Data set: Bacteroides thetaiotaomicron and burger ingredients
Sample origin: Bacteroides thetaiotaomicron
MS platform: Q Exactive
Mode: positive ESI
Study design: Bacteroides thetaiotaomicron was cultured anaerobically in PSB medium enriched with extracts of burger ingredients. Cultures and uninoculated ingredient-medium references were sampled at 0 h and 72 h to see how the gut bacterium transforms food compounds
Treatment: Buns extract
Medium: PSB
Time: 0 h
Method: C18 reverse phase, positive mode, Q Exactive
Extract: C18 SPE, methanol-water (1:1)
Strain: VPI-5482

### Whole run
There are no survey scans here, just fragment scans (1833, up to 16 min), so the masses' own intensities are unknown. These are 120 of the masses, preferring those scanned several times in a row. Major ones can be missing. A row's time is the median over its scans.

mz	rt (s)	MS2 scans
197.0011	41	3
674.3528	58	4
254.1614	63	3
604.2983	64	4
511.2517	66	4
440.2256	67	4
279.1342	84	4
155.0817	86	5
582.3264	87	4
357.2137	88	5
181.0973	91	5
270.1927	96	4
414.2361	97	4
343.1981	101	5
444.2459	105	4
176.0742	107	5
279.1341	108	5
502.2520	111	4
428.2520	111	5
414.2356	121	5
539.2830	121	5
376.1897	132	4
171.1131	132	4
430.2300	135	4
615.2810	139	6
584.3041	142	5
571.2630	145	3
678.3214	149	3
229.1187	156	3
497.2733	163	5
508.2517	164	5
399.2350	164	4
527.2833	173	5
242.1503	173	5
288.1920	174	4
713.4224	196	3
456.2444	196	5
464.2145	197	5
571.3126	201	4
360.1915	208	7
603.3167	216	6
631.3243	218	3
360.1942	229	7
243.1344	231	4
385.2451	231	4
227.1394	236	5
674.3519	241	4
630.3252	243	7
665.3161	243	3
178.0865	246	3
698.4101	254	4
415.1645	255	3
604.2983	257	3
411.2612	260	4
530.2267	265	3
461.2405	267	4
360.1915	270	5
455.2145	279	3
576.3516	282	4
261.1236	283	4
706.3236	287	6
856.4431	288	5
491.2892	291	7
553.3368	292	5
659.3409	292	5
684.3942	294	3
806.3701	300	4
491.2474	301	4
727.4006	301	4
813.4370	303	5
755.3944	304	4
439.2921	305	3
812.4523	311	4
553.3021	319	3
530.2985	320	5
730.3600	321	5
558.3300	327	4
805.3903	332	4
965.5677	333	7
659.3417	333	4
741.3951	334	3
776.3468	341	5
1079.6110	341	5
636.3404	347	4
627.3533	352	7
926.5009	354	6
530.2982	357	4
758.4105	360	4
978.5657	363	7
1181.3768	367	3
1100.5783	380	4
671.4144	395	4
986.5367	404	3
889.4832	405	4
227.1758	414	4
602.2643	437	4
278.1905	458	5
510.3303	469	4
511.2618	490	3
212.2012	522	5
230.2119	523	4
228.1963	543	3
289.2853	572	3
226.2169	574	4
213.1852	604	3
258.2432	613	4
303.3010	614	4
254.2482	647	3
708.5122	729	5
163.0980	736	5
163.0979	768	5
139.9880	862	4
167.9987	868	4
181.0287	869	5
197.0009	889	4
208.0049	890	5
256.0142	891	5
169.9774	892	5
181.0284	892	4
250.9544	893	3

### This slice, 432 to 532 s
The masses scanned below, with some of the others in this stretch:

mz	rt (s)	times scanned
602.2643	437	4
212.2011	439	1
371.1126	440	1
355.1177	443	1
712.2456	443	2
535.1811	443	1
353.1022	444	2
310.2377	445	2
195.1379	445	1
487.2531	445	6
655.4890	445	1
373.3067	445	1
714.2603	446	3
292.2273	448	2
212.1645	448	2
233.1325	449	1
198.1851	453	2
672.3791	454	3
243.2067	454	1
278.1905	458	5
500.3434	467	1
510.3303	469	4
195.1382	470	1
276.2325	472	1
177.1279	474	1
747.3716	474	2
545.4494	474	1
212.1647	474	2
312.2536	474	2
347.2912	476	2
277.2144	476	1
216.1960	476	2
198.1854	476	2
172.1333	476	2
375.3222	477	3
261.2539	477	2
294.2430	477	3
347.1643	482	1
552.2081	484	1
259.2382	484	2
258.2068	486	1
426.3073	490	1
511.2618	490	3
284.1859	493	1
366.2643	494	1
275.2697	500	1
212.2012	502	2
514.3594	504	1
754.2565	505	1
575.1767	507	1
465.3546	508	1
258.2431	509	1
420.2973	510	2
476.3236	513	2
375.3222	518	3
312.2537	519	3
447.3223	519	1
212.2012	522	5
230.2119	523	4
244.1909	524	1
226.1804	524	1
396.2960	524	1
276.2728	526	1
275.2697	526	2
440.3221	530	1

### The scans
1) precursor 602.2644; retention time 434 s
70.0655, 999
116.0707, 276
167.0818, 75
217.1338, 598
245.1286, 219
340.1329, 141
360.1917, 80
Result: C29H40N5O7S+; most likely C29H39N5O7S as [M+H]+. No structure assigned. Likely class: Polypeptides.
Possible structures for C29H39N5O7S [M+H]+ (probability):
CSCCC(NC(=O)C1CCC(=O)N1)C(=O)N1CCCC1C(=O)NC(Cc1ccccc1)C(=O)N1CCCC1C(=O)O (in silico) 0.21
none of these 0.79
Assigned peaks:
m/z 70.0655 C4H8N+
m/z 116.0707 C5H10NO2+
m/z 167.0818 C8H11N2O2+
m/z 217.1338 C13H17N2O+
m/z 245.1286 C14H17N2O2+
m/z 340.1329 C15H22N3O4S+

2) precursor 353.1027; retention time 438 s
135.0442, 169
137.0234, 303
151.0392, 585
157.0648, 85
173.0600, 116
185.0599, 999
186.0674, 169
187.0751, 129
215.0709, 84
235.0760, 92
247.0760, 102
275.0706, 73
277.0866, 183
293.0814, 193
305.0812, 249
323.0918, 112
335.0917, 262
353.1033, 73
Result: Ion formula C20H17O6+; adduct and structure open.
Assigned peaks:
m/z 135.0442 C8H7O2+
m/z 137.0234 C7H5O3+
m/z 151.0392 C8H7O3+
m/z 157.0648 C11H9O+
m/z 173.0600 C11H9O2+
m/z 185.0599 C12H9O2+
m/z 186.0674 C12H10O2+•
m/z 187.0751 C12H11O2+
m/z 215.0709 C13H11O3+
m/z 235.0760 C16H11O2+
m/z 247.0760 C17H11O2+
m/z 275.0706 C18H11O3+
m/z 277.0866 C18H13O3+
m/z 293.0814 C18H13O4+
m/z 305.0812 C19H13O4+
m/z 323.0918 C19H15O5+
m/z 335.0917 C20H15O5+
m/z 353.1033 C20H17O6+ (precursor)

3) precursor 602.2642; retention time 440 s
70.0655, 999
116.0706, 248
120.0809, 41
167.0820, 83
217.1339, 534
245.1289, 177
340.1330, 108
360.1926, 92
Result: C29H40N5O7S+; most likely C29H39N5O7S as [M+H]+. No structure assigned. Likely class: Polypeptides.
Possible structures for C29H39N5O7S [M+H]+ (probability):
CSCCC(NC(=O)C1CCC(=O)N1)C(=O)N1CCCC1C(=O)NC(Cc1ccccc1)C(=O)N1CCCC1C(=O)O (in silico) 0.21
none of these 0.79
Assigned peaks:
m/z 70.0655 C4H8N+
m/z 116.0706 C5H10NO2+
m/z 120.0809 C8H10N+
m/z 167.0820 C8H11N2O2+
m/z 217.1339 C13H17N2O+
m/z 245.1289 C14H17N2O2+
m/z 340.1330 C15H22N3O4S+

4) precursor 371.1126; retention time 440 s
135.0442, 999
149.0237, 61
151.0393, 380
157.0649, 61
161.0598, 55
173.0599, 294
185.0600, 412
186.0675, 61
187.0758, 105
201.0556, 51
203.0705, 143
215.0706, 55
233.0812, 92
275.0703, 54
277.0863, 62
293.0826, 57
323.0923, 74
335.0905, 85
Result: Tentatively Oc1c(C2OCC3C(c4ccc5c(c4)OCO5)OCC23)ccc2c1OCO2 or a related isomer (C20H18O7, [M+H]+). Likely class: Furanoid lignans.
Assigned peaks:
m/z 135.0442 C8H7O2+
m/z 149.0237 C8H5O3+
m/z 151.0393 C8H7O3+
m/z 157.0649 C11H9O+
m/z 161.0598 C10H9O2+
m/z 173.0599 C11H9O2+
m/z 185.0600 C12H9O2+
m/z 187.0758 C12H11O2+
m/z 201.0556 C12H9O3+
m/z 203.0705 C12H11O3+
m/z 215.0706 C13H11O3+
m/z 233.0812 C13H13O4+
m/z 275.0703 C18H11O3+
m/z 277.0863 C18H13O3+
m/z 323.0923 C19H15O5+
m/z 335.0905 C20H15O5+

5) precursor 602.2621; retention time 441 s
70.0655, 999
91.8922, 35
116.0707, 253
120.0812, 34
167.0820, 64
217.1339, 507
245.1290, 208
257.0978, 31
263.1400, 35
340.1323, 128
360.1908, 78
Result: C29H40N5O7S+; most likely C29H39N5O7S as [M+H]+. No structure assigned. Likely class: Polypeptides.
Possible structures for C29H39N5O7S [M+H]+ (probability):
CSCCC(NC(=O)C1CCC(=O)N1)C(=O)N1CCCC1C(=O)NC(Cc1ccccc1)C(=O)N1CCCC1C(=O)O (in silico) 0.21
none of these 0.79
Assigned peaks:
m/z 70.0655 C4H8N+
m/z 116.0707 C5H10NO2+
m/z 167.0820 C8H11N2O2+
m/z 217.1339 C13H17N2O+
m/z 245.1290 C14H17N2O2+
m/z 340.1323 C15H22N3O4S+

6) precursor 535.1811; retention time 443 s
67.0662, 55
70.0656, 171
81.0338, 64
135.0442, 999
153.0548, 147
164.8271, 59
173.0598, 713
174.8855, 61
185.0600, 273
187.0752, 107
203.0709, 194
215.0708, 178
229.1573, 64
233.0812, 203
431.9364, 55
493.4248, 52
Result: Candidate ion formulas, none certain: C18H35N2O14S+ 0.27. Small ions: 153.0548 C8H9O3+, 81.0338 C5H5O+, 70.0656 C4H8N+.

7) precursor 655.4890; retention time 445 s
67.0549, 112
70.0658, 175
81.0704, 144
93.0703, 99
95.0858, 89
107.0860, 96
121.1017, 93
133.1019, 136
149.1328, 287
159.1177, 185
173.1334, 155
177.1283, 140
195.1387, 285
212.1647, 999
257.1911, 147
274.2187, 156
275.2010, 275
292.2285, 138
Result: Candidate ion formulas, none certain: C36H67N2O8+ 0.11. Small ions: 173.1334 C13H17+, 159.1177 C12H15+, 149.1328 C11H17+, 133.1019 C10H13+, 121.1017 C9H13+, 107.0860 C8H11+, 95.0858 C7H11+, 93.0703 C7H9+, 81.0704 C6H9+, 70.0658 C4H8N+, 67.0549 C5H7+.

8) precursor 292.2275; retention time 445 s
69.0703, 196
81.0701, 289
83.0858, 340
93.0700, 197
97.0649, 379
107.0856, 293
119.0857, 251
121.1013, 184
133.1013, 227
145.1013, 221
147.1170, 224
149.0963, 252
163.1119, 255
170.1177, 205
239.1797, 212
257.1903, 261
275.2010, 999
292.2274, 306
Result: Ion formula C18H30NO2+; adduct and structure open.
Assigned peaks:
m/z 69.0703 C5H9+
m/z 81.0701 C6H9+
m/z 83.0858 C6H11+
m/z 93.0700 C7H9+
m/z 97.0649 C6H9O+
m/z 107.0856 C8H11+
m/z 119.0857 C9H11+
m/z 121.1013 C9H13+
m/z 133.1013 C10H13+
m/z 145.1013 C11H13+
m/z 147.1170 C11H15+
m/z 149.0963 C10H13O+
m/z 163.1119 C11H15O+
m/z 170.1177 C9H16NO2+
m/z 239.1797 C18H23+
m/z 257.1903 C18H25O+
m/z 275.2010 C18H27O2+
m/z 292.2274 C18H30NO2+ (precursor)

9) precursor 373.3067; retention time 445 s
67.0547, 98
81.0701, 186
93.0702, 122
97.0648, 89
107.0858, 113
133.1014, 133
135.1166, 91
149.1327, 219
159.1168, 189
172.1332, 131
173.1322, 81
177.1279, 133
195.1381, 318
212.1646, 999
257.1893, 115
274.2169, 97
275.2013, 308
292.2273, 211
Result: Candidate ion formulas, none certain: C20H41N2O4+ 0.57. If right, neutral C20H40N2O4, [M+H]+. If C20H41N2O4+: fragments: 292.2273 C18H30NO2+, 274.2169 C18H28NO+, 212.1646 C12H22NO2+, 195.1381 C12H19O2+, 177.1279 C12H17O+, 173.1322 C13H17+, 172.1332 C9H18NO2+, 159.1168 C12H15+, 149.1327 C11H17+, 135.1166 C10H15+, 133.1014 C10H13+, 107.0858 C8H11+, 97.0648 C6H9O+, 93.0702 C7H9+, 81.0701 C6H9+, 67.0547 C5H7+.

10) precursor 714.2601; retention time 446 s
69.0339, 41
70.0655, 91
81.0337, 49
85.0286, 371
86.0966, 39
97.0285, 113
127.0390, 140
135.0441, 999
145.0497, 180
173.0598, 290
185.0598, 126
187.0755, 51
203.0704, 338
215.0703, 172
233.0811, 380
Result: C32H44NO17+; most likely C32H40O17 as [M+NH4]+. No structure assigned.
Possible structures for C32H40O17 [M+NH4]+ (probability):
Sesamolinol 4'-O-b-glucosyl (1->6)-O-b-glucoside, COc1cc(OC2OCC3C(c4ccc5c(c4)OCO5)OCC23)ccc1OC1OC(COC2OC(CO)C(O)C(O)C2O)C(O)C(O)C1O 0.18
none of these 0.82
Assigned peaks:
m/z 69.0339 C4H5O+
m/z 81.0337 C5H5O+
m/z 85.0286 C4H5O2+
m/z 97.0285 C5H5O2+
m/z 127.0390 C6H7O3+
m/z 135.0441 C8H7O2+
m/z 145.0497 C6H9O4+
m/z 173.0598 C11H9O2+
m/z 185.0598 C12H9O2+
m/z 187.0755 C12H11O2+
m/z 203.0704 C12H11O3+
m/z 215.0703 C13H11O3+
m/z 233.0811 C13H13O4+

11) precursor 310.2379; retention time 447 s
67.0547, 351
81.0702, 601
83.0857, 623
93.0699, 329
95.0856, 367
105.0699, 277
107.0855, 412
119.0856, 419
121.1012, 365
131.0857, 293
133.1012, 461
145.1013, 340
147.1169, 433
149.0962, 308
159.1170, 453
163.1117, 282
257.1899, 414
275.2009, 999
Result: Ion formula C18H32NO3+; adduct and structure open.
Assigned peaks:
m/z 67.0547 C5H7+
m/z 81.0702 C6H9+
m/z 83.0857 C6H11+
m/z 93.0699 C7H9+
m/z 95.0856 C7H11+
m/z 105.0699 C8H9+
m/z 107.0855 C8H11+
m/z 119.0856 C9H11+
m/z 121.1012 C9H13+
m/z 131.0857 C10H11+
m/z 133.1012 C10H13+
m/z 145.1013 C11H13+
m/z 147.1169 C11H15+
m/z 149.0962 C10H13O+
m/z 159.1170 C12H15+
m/z 163.1117 C11H15O+
m/z 257.1899 C18H25O+
m/z 275.2009 C18H27O2+

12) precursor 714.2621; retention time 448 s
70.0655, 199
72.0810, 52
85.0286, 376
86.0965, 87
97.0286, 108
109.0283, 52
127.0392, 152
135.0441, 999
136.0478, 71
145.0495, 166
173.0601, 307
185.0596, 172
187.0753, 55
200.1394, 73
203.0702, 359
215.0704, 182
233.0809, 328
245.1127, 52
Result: C32H44NO17+; most likely C32H40O17 as [M+NH4]+. No structure assigned.
Possible structures for C32H40O17 [M+NH4]+ (probability):
Sesamolinol 4'-O-b-glucosyl (1->6)-O-b-glucoside, COc1cc(OC2OCC3C(c4ccc5c(c4)OCO5)OCC23)ccc1OC1OC(COC2OC(CO)C(O)C(O)C2O)C(O)C(O)C1O 0.18
none of these 0.82
Assigned peaks:
m/z 85.0286 C4H5O2+
m/z 97.0286 C5H5O2+
m/z 109.0283 C6H5O2+
m/z 127.0392 C6H7O3+
m/z 135.0441 C8H7O2+
m/z 145.0495 C6H9O4+
m/z 173.0601 C11H9O2+
m/z 185.0596 C12H9O2+
m/z 187.0753 C12H11O2+
m/z 203.0702 C12H11O3+
m/z 215.0704 C13H11O3+
m/z 233.0809 C13H13O4+

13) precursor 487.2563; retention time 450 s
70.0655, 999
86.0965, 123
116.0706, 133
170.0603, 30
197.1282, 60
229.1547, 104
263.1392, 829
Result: Ion formula C25H35N4O6+; adduct and structure open.
Assigned peaks:
m/z 70.0655 C4H8N+
m/z 86.0965 C5H12N+
m/z 116.0706 C5H10NO2+
m/z 197.1282 C10H17N2O2+
m/z 229.1547 C11H21N2O3+
m/z 263.1392 C14H19N2O3+

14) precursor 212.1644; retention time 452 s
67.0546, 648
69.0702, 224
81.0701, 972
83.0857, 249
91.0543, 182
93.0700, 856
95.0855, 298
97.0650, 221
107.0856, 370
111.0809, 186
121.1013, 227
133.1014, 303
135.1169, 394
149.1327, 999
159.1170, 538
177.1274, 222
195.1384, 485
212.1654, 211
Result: Ion formula C12H22NO2+; adduct and structure open.
Assigned peaks:
m/z 67.0546 C5H7+
m/z 69.0702 C5H9+
m/z 81.0701 C6H9+
m/z 83.0857 C6H11+
m/z 91.0543 C7H7+
m/z 93.0700 C7H9+
m/z 95.0855 C7H11+
m/z 97.0650 C6H9O+
m/z 107.0856 C8H11+
m/z 111.0809 C7H11O+
m/z 121.1013 C9H13+
m/z 133.1014 C10H13+
m/z 135.1169 C10H15+
m/z 149.1327 C11H17+
m/z 159.1170 C12H15+
m/z 177.1274 C12H17O+
m/z 195.1384 C12H19O2+
m/z 212.1654 C12H22NO2+ (precursor)

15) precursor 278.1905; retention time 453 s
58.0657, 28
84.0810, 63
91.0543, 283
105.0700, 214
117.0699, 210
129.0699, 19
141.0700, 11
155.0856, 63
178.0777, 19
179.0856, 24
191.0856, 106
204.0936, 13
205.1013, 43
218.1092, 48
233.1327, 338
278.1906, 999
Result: Amitriptyline, C20H23N, [M+H]+, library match (level 2). SMILES CN(C)CCC=C1c2ccccc2CCc2ccccc21. Class: Benzenoids / Dibenzocycloheptenes.
Assigned peaks:
m/z 58.0657 C3H8N+ dimethyliminium
m/z 84.0810 C5H10N+
m/z 91.0543 C7H7+ benzyl/tropylium
m/z 105.0700 C8H9+
m/z 117.0699 C9H9+
m/z 129.0699 C10H9+
m/z 141.0700 C11H9+
m/z 155.0856 C12H11+
m/z 179.0856 C14H11+
m/z 191.0856 C15H11+
m/z 205.1013 C16H13+
m/z 218.1092 C17H14+•
m/z 233.1327 C18H17+
m/z 278.1906 C20H24N+ (precursor)

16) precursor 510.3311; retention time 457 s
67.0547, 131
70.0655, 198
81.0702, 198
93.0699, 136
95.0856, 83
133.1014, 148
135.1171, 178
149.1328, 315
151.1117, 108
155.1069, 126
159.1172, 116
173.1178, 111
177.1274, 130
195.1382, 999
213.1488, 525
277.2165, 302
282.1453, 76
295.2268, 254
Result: C24H48NO10+; most likely C24H44O10 as [M+NH4]+. No structure assigned. Likely class: Fatty Acyls.
Assigned peaks:
m/z 67.0547 C5H7+
m/z 81.0702 C6H9+
m/z 93.0699 C7H9+
m/z 95.0856 C7H11+
m/z 133.1014 C10H13+
m/z 135.1171 C10H15+
m/z 149.1328 C11H17+
m/z 151.1117 C10H15O+
m/z 155.1069 C9H15O2+
m/z 159.1172 C12H15+
m/z 173.1178 C9H17O3+
m/z 177.1274 C12H17O+
m/z 195.1382 C12H19O2+
m/z 213.1488 C12H21O3+
m/z 277.2165 C18H29O2+

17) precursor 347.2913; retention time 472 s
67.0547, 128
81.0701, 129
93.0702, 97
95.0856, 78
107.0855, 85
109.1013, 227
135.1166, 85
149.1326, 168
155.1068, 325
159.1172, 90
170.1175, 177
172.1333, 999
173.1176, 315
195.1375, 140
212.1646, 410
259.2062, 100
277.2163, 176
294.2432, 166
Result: Ion formula probably C18H39N2O4+.
Assigned peaks:
m/z 67.0547 C5H7+
m/z 81.0701 C6H9+
m/z 93.0702 C7H9+
m/z 95.0856 C7H11+
m/z 107.0855 C8H11+
m/z 109.1013 C8H13+
m/z 135.1166 C10H15+
m/z 149.1326 C11H17+
m/z 155.1068 C9H15O2+
m/z 159.1172 C12H15+
m/z 170.1175 C9H16NO2+
m/z 172.1333 C9H18NO2+
m/z 173.1176 C9H17O3+
m/z 294.2432 C18H32NO2+

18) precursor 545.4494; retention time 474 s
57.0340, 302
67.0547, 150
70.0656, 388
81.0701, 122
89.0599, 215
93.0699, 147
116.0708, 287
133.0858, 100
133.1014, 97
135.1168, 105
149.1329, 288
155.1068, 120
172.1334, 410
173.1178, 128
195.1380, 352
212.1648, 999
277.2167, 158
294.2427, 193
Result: Small ions: 173.1178 C9H17O3+, 172.1334 C9H18NO2+, 155.1068 C9H15O2+, 149.1329 C11H17+, 135.1168 C10H15+, 133.1014 C10H13+, 133.0858 C6H13O3+, 116.0708 C5H10NO2+, 93.0699 C7H9+, 89.0599 C4H9O2+, 81.0701 C6H9+, 70.0656 C4H8N+, 67.0547 C5H7+, 57.0340 C3H5O+.

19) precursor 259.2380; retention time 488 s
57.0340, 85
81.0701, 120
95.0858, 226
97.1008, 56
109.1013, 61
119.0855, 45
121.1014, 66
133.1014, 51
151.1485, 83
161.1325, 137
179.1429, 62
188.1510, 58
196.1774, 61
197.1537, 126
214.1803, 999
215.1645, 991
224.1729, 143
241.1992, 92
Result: Losses from the precursor: C2H7N to 214.1803. Small ions: 151.1485 C11H19+, 109.1013 C8H13+, 97.1008 C7H13+, 95.0858 C7H11+, 81.0701 C6H9+, 57.0340 C3H5O+.

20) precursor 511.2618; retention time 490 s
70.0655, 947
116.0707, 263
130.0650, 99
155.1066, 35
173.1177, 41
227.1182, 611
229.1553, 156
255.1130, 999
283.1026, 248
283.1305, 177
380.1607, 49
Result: Candidate ion formulas, none certain: C20H39N4O11+ 0.23. Small ions: 130.0650 C9H8N+, 116.0707 C5H10NO2+, 70.0655 C4H8N+.

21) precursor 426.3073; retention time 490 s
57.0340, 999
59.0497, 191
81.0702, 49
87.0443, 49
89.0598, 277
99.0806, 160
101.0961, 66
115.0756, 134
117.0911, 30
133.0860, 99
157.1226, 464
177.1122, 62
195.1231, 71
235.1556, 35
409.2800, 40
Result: C20H44NO8+; most likely C20H40O8 as [M+NH4]+. No structure assigned. Likely class: Organooxygen compounds.
Possible structures for C20H40O8 [M+NH4]+ (probability):
C=CCOCC(C)OCC(C)OCC(C)OCCOCCOCCOCCO (in silico) 0.18
none of these 0.82
Assigned peaks:
m/z 57.0340 C3H5O+
m/z 59.0497 C3H7O+
m/z 81.0702 C6H9+
m/z 87.0443 C4H7O2+
m/z 89.0598 C4H9O2+
m/z 99.0806 C6H11O+
m/z 101.0961 C6H13O+
m/z 115.0756 C6H11O2+
m/z 133.0860 C6H13O3+
m/z 157.1226 C9H17O2+
m/z 177.1122 C8H17O4+
m/z 195.1231 C8H19O5+
m/z 409.2800 C20H41O8+

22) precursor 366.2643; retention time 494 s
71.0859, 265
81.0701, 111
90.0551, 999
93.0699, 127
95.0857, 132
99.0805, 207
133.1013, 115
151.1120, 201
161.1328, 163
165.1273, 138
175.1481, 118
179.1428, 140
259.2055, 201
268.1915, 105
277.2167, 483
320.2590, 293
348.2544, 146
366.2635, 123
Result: A weak lead: FA 18:3;O amide of alanine, C21H35NO4, [M+H]+.
Assigned peaks:
m/z 71.0859 C5H11+
m/z 81.0701 C6H9+
m/z 90.0551 C3H8NO2+
m/z 93.0699 C7H9+
m/z 95.0857 C7H11+
m/z 99.0805 C6H11O+
m/z 133.1013 C10H13+
m/z 151.1120 C10H15O+
m/z 161.1328 C12H17+
m/z 165.1273 C11H17O+
m/z 175.1481 C13H19+
m/z 179.1428 C12H19O+
m/z 259.2055 C18H27O+
m/z 268.1915 C15H26NO3+
m/z 277.2167 C18H29O2+
m/z 320.2590 C20H34NO2+
m/z 348.2544 C21H34NO3+
m/z 366.2635 C21H36NO4+ (precursor)

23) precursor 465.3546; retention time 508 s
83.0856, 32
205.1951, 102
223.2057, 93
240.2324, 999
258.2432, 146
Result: Candidate ion formulas, none certain: C23H49N2O7+ 0.40.

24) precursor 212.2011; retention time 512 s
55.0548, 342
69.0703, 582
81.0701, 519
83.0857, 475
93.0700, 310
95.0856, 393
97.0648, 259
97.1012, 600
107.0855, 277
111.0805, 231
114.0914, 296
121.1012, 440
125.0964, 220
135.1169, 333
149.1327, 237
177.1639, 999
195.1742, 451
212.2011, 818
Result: Ion formula C13H26NO+; adduct and structure open.
Assigned peaks:
m/z 55.0548 C4H7+
m/z 69.0703 C5H9+
m/z 81.0701 C6H9+
m/z 83.0857 C6H11+
m/z 93.0700 C7H9+
m/z 95.0856 C7H11+
m/z 97.0648 C6H9O+
m/z 97.1012 C7H13+
m/z 107.0855 C8H11+
m/z 111.0805 C7H11O+
m/z 114.0914 C6H12NO+
m/z 125.0964 C8H13O+
m/z 135.1169 C10H15+
m/z 149.1327 C11H17+
m/z 177.1639 C13H21+
m/z 195.1742 C13H23O+
m/z 212.2011 C13H26NO+ (precursor)

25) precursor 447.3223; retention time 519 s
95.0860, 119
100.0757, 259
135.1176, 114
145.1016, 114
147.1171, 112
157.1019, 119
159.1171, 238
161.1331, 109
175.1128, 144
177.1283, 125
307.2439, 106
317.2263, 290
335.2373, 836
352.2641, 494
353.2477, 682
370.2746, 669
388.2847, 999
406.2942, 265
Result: Ion formula probably C26H43N2O4+.
Assigned peaks:
m/z 95.0860 C7H11+
m/z 100.0757 C5H10NO+
m/z 135.1176 C10H15+
m/z 145.1016 C11H13+
m/z 147.1171 C11H15+
m/z 157.1019 C12H13+
m/z 159.1171 C12H15+
m/z 161.1331 C12H17+
m/z 175.1128 C12H15O+
m/z 177.1283 C12H17O+
m/z 317.2263 C24H29+
m/z 335.2373 C24H31O+
m/z 352.2641 C24H34NO+
m/z 353.2477 C24H33O2+
m/z 370.2746 C24H36NO2+
m/z 388.2847 C24H38NO3+
m/z 406.2942 C24H40NO4+

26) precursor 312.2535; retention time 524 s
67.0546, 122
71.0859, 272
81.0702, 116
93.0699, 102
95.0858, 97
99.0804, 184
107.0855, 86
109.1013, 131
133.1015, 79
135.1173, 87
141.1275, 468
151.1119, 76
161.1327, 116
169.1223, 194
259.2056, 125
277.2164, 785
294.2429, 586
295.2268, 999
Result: Ion formula C18H34NO3+; adduct and structure open.
Assigned peaks:
m/z 67.0546 C5H7+
m/z 71.0859 C5H11+
m/z 81.0702 C6H9+
m/z 93.0699 C7H9+
m/z 95.0858 C7H11+
m/z 99.0804 C6H11O+
m/z 107.0855 C8H11+
m/z 109.1013 C8H13+
m/z 133.1015 C10H13+
m/z 135.1173 C10H15+
m/z 141.1275 C9H17O+
m/z 151.1119 C10H15O+
m/z 161.1327 C12H17+
m/z 169.1223 C10H17O2+
m/z 259.2056 C18H27O+
m/z 277.2164 C18H29O2+
m/z 294.2429 C18H32NO2+
m/z 295.2268 C18H31O3+

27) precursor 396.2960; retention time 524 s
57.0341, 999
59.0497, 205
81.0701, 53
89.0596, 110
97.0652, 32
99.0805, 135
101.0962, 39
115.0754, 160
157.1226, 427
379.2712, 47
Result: C19H42NO7+; most likely C19H38O7 as [M+NH4]+. No structure assigned. Likely class: Organooxygen compounds.
Possible structures for C19H38O7 [M+NH4]+ (probability):
C=CCOCC(C)OCC(C)OCC(C)OCC(C)OCCOCCO (in silico) 0.11
C=CCOCC(C)OCC(C)OCC(C)OCC(C)OCC(O)COC (in silico) 0.08
none of these 0.81
Assigned peaks:
m/z 57.0341 C3H5O+
m/z 59.0497 C3H7O+
m/z 81.0701 C6H9+
m/z 89.0596 C4H9O2+
m/z 99.0805 C6H11O+
m/z 115.0754 C6H11O2+
m/z 157.1226 C9H17O2+

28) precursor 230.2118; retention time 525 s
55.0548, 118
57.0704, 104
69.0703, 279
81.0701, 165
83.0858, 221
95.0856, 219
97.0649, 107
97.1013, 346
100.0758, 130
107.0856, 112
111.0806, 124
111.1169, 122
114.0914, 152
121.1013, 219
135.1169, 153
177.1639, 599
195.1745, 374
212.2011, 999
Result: C13H28NO2+; most likely C13H27NO2 as [M+H]+. No structure assigned. Likely class: Fatty Acyls.
Possible structures for C13H27NO2 [M+H]+ (probability):
NC(=O)CCCCCCCCCCCCO (in silico) 0.07
13-amino-tridecanoic acid, NCCCCCCCCCCCCC(=O)O 0.05
12-aminotridecanoic acid, CC(N)CCCCCCCCCCC(=O)O 0.05
none of these 0.83
Assigned peaks:
m/z 55.0548 C4H7+
m/z 57.0704 C4H9+
m/z 69.0703 C5H9+
m/z 81.0701 C6H9+
m/z 83.0858 C6H11+
m/z 95.0856 C7H11+
m/z 97.0649 C6H9O+
m/z 97.1013 C7H13+
m/z 100.0758 C5H10NO+
m/z 107.0856 C8H11+
m/z 111.0806 C7H11O+
m/z 111.1169 C8H15+
m/z 114.0914 C6H12NO+
m/z 121.1013 C9H13+
m/z 135.1169 C10H15+
m/z 177.1639 C13H21+
m/z 195.1745 C13H23O+
m/z 212.2011 C13H26NO+

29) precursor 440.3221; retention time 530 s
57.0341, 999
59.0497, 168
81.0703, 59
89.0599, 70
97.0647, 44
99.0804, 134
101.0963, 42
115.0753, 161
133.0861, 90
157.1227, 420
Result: C21H46NO8+; most likely C21H42O8 as [M+NH4]+. No structure assigned. Likely class: Organooxygen compounds.
Possible structures for C21H42O8 [M+NH4]+ (probability):
C=CCOCC(C)OCC(C)OCC(C)OCC(C)OCCOCCOCCO (in silico) 0.18
C=C(C)OCC(C)OCC(C)OCC(C)OCC(C)OCCOCCOCCO (in silico) 0.03
none of these 0.79
Assigned peaks:
m/z 57.0341 C3H5O+
m/z 59.0497 C3H7O+
m/z 81.0703 C6H9+
m/z 89.0599 C4H9O2+
m/z 97.0647 C6H9O+
m/z 99.0804 C6H11O+
m/z 101.0963 C6H13O+
m/z 115.0753 C6H11O2+
m/z 133.0861 C6H13O3+
m/z 157.1227 C9H17O2+

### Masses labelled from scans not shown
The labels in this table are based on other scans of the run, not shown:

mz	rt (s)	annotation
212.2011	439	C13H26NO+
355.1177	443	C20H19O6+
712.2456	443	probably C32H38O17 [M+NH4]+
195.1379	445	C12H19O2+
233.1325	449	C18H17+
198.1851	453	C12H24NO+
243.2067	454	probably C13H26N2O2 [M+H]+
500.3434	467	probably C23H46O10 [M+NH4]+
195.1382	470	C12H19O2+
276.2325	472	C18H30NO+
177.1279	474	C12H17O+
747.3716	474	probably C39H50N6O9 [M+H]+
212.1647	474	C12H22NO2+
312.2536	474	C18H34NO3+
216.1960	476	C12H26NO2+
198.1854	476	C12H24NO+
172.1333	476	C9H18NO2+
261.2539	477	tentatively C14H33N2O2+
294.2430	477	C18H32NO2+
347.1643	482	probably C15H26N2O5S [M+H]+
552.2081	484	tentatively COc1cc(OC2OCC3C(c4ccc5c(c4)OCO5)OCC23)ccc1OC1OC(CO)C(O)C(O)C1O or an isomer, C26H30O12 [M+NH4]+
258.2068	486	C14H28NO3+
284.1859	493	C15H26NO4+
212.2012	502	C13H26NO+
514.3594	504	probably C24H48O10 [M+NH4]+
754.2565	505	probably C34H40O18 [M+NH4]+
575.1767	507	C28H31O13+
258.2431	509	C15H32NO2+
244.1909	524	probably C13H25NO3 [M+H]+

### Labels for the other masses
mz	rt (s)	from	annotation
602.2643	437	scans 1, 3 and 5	probably C29H39N5O7S [M+H]+
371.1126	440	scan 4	tentatively Oc1c(C2OCC3C(c4ccc5c(c4)OCO5)OCC23)ccc2c1OCO2 or an isomer, C20H18O7 [M+H]+
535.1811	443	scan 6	unknown
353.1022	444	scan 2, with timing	probably [M+H-H2O]+ of the molecule that gives 371.1126 (C20H18O7)
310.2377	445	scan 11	C18H32NO3+
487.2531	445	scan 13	C25H35N4O6+
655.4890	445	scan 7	unknown
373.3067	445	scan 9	unknown
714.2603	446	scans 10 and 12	probably C32H40O17 [M+NH4]+
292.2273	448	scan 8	C18H30NO2+
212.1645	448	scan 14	C12H22NO2+
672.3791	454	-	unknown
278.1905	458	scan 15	putatively Amitriptyline, C20H23N [M+H]+
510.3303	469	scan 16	probably C24H44O10 [M+NH4]+
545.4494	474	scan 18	unknown
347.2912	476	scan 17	tentatively C18H39N2O4+
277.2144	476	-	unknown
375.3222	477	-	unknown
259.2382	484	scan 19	unknown
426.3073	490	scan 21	probably C20H40O8 [M+NH4]+
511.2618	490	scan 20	unknown
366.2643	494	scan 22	tentatively FA 18:3;O amide of alanine, C21H35NO4 [M+H]+
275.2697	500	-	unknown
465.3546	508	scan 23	unknown
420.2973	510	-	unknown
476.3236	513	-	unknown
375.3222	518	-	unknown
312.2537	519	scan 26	C18H34NO3+
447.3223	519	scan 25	tentatively C26H43N2O4+
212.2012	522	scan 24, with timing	probably [M+H-H2O]+ of the molecule that gives 230.2119 (C13H27NO2)
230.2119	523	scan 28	probably C13H27NO2 [M+H]+
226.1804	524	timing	probably [M+H-H2O]+ of the molecule that gives 244.1909 (C13H25NO3)
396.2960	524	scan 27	probably C19H38O7 [M+NH4]+
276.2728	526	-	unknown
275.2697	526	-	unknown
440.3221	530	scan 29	probably C21H42O8 [M+NH4]+

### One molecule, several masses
- At 440 s, 2 masses probably come from one molecule, tentatively Oc1c(C2OCC3C(c4ccc5c(c4)OCO5)OCC23)ccc2c1OCO2 or an isomer (C20H18O7): 371.1126 [M+H]+ and 353.1022 [M+H-H2O]+.
- At 523 s, 2 masses probably come from one molecule, C13H27NO2: 230.2119 [M+H]+ and 212.2012 [M+H-H2O]+.
- At 524 s, 2 masses probably come from one molecule, C13H25NO3: 244.1909 [M+H]+ and 226.1804 [M+H-H2O]+.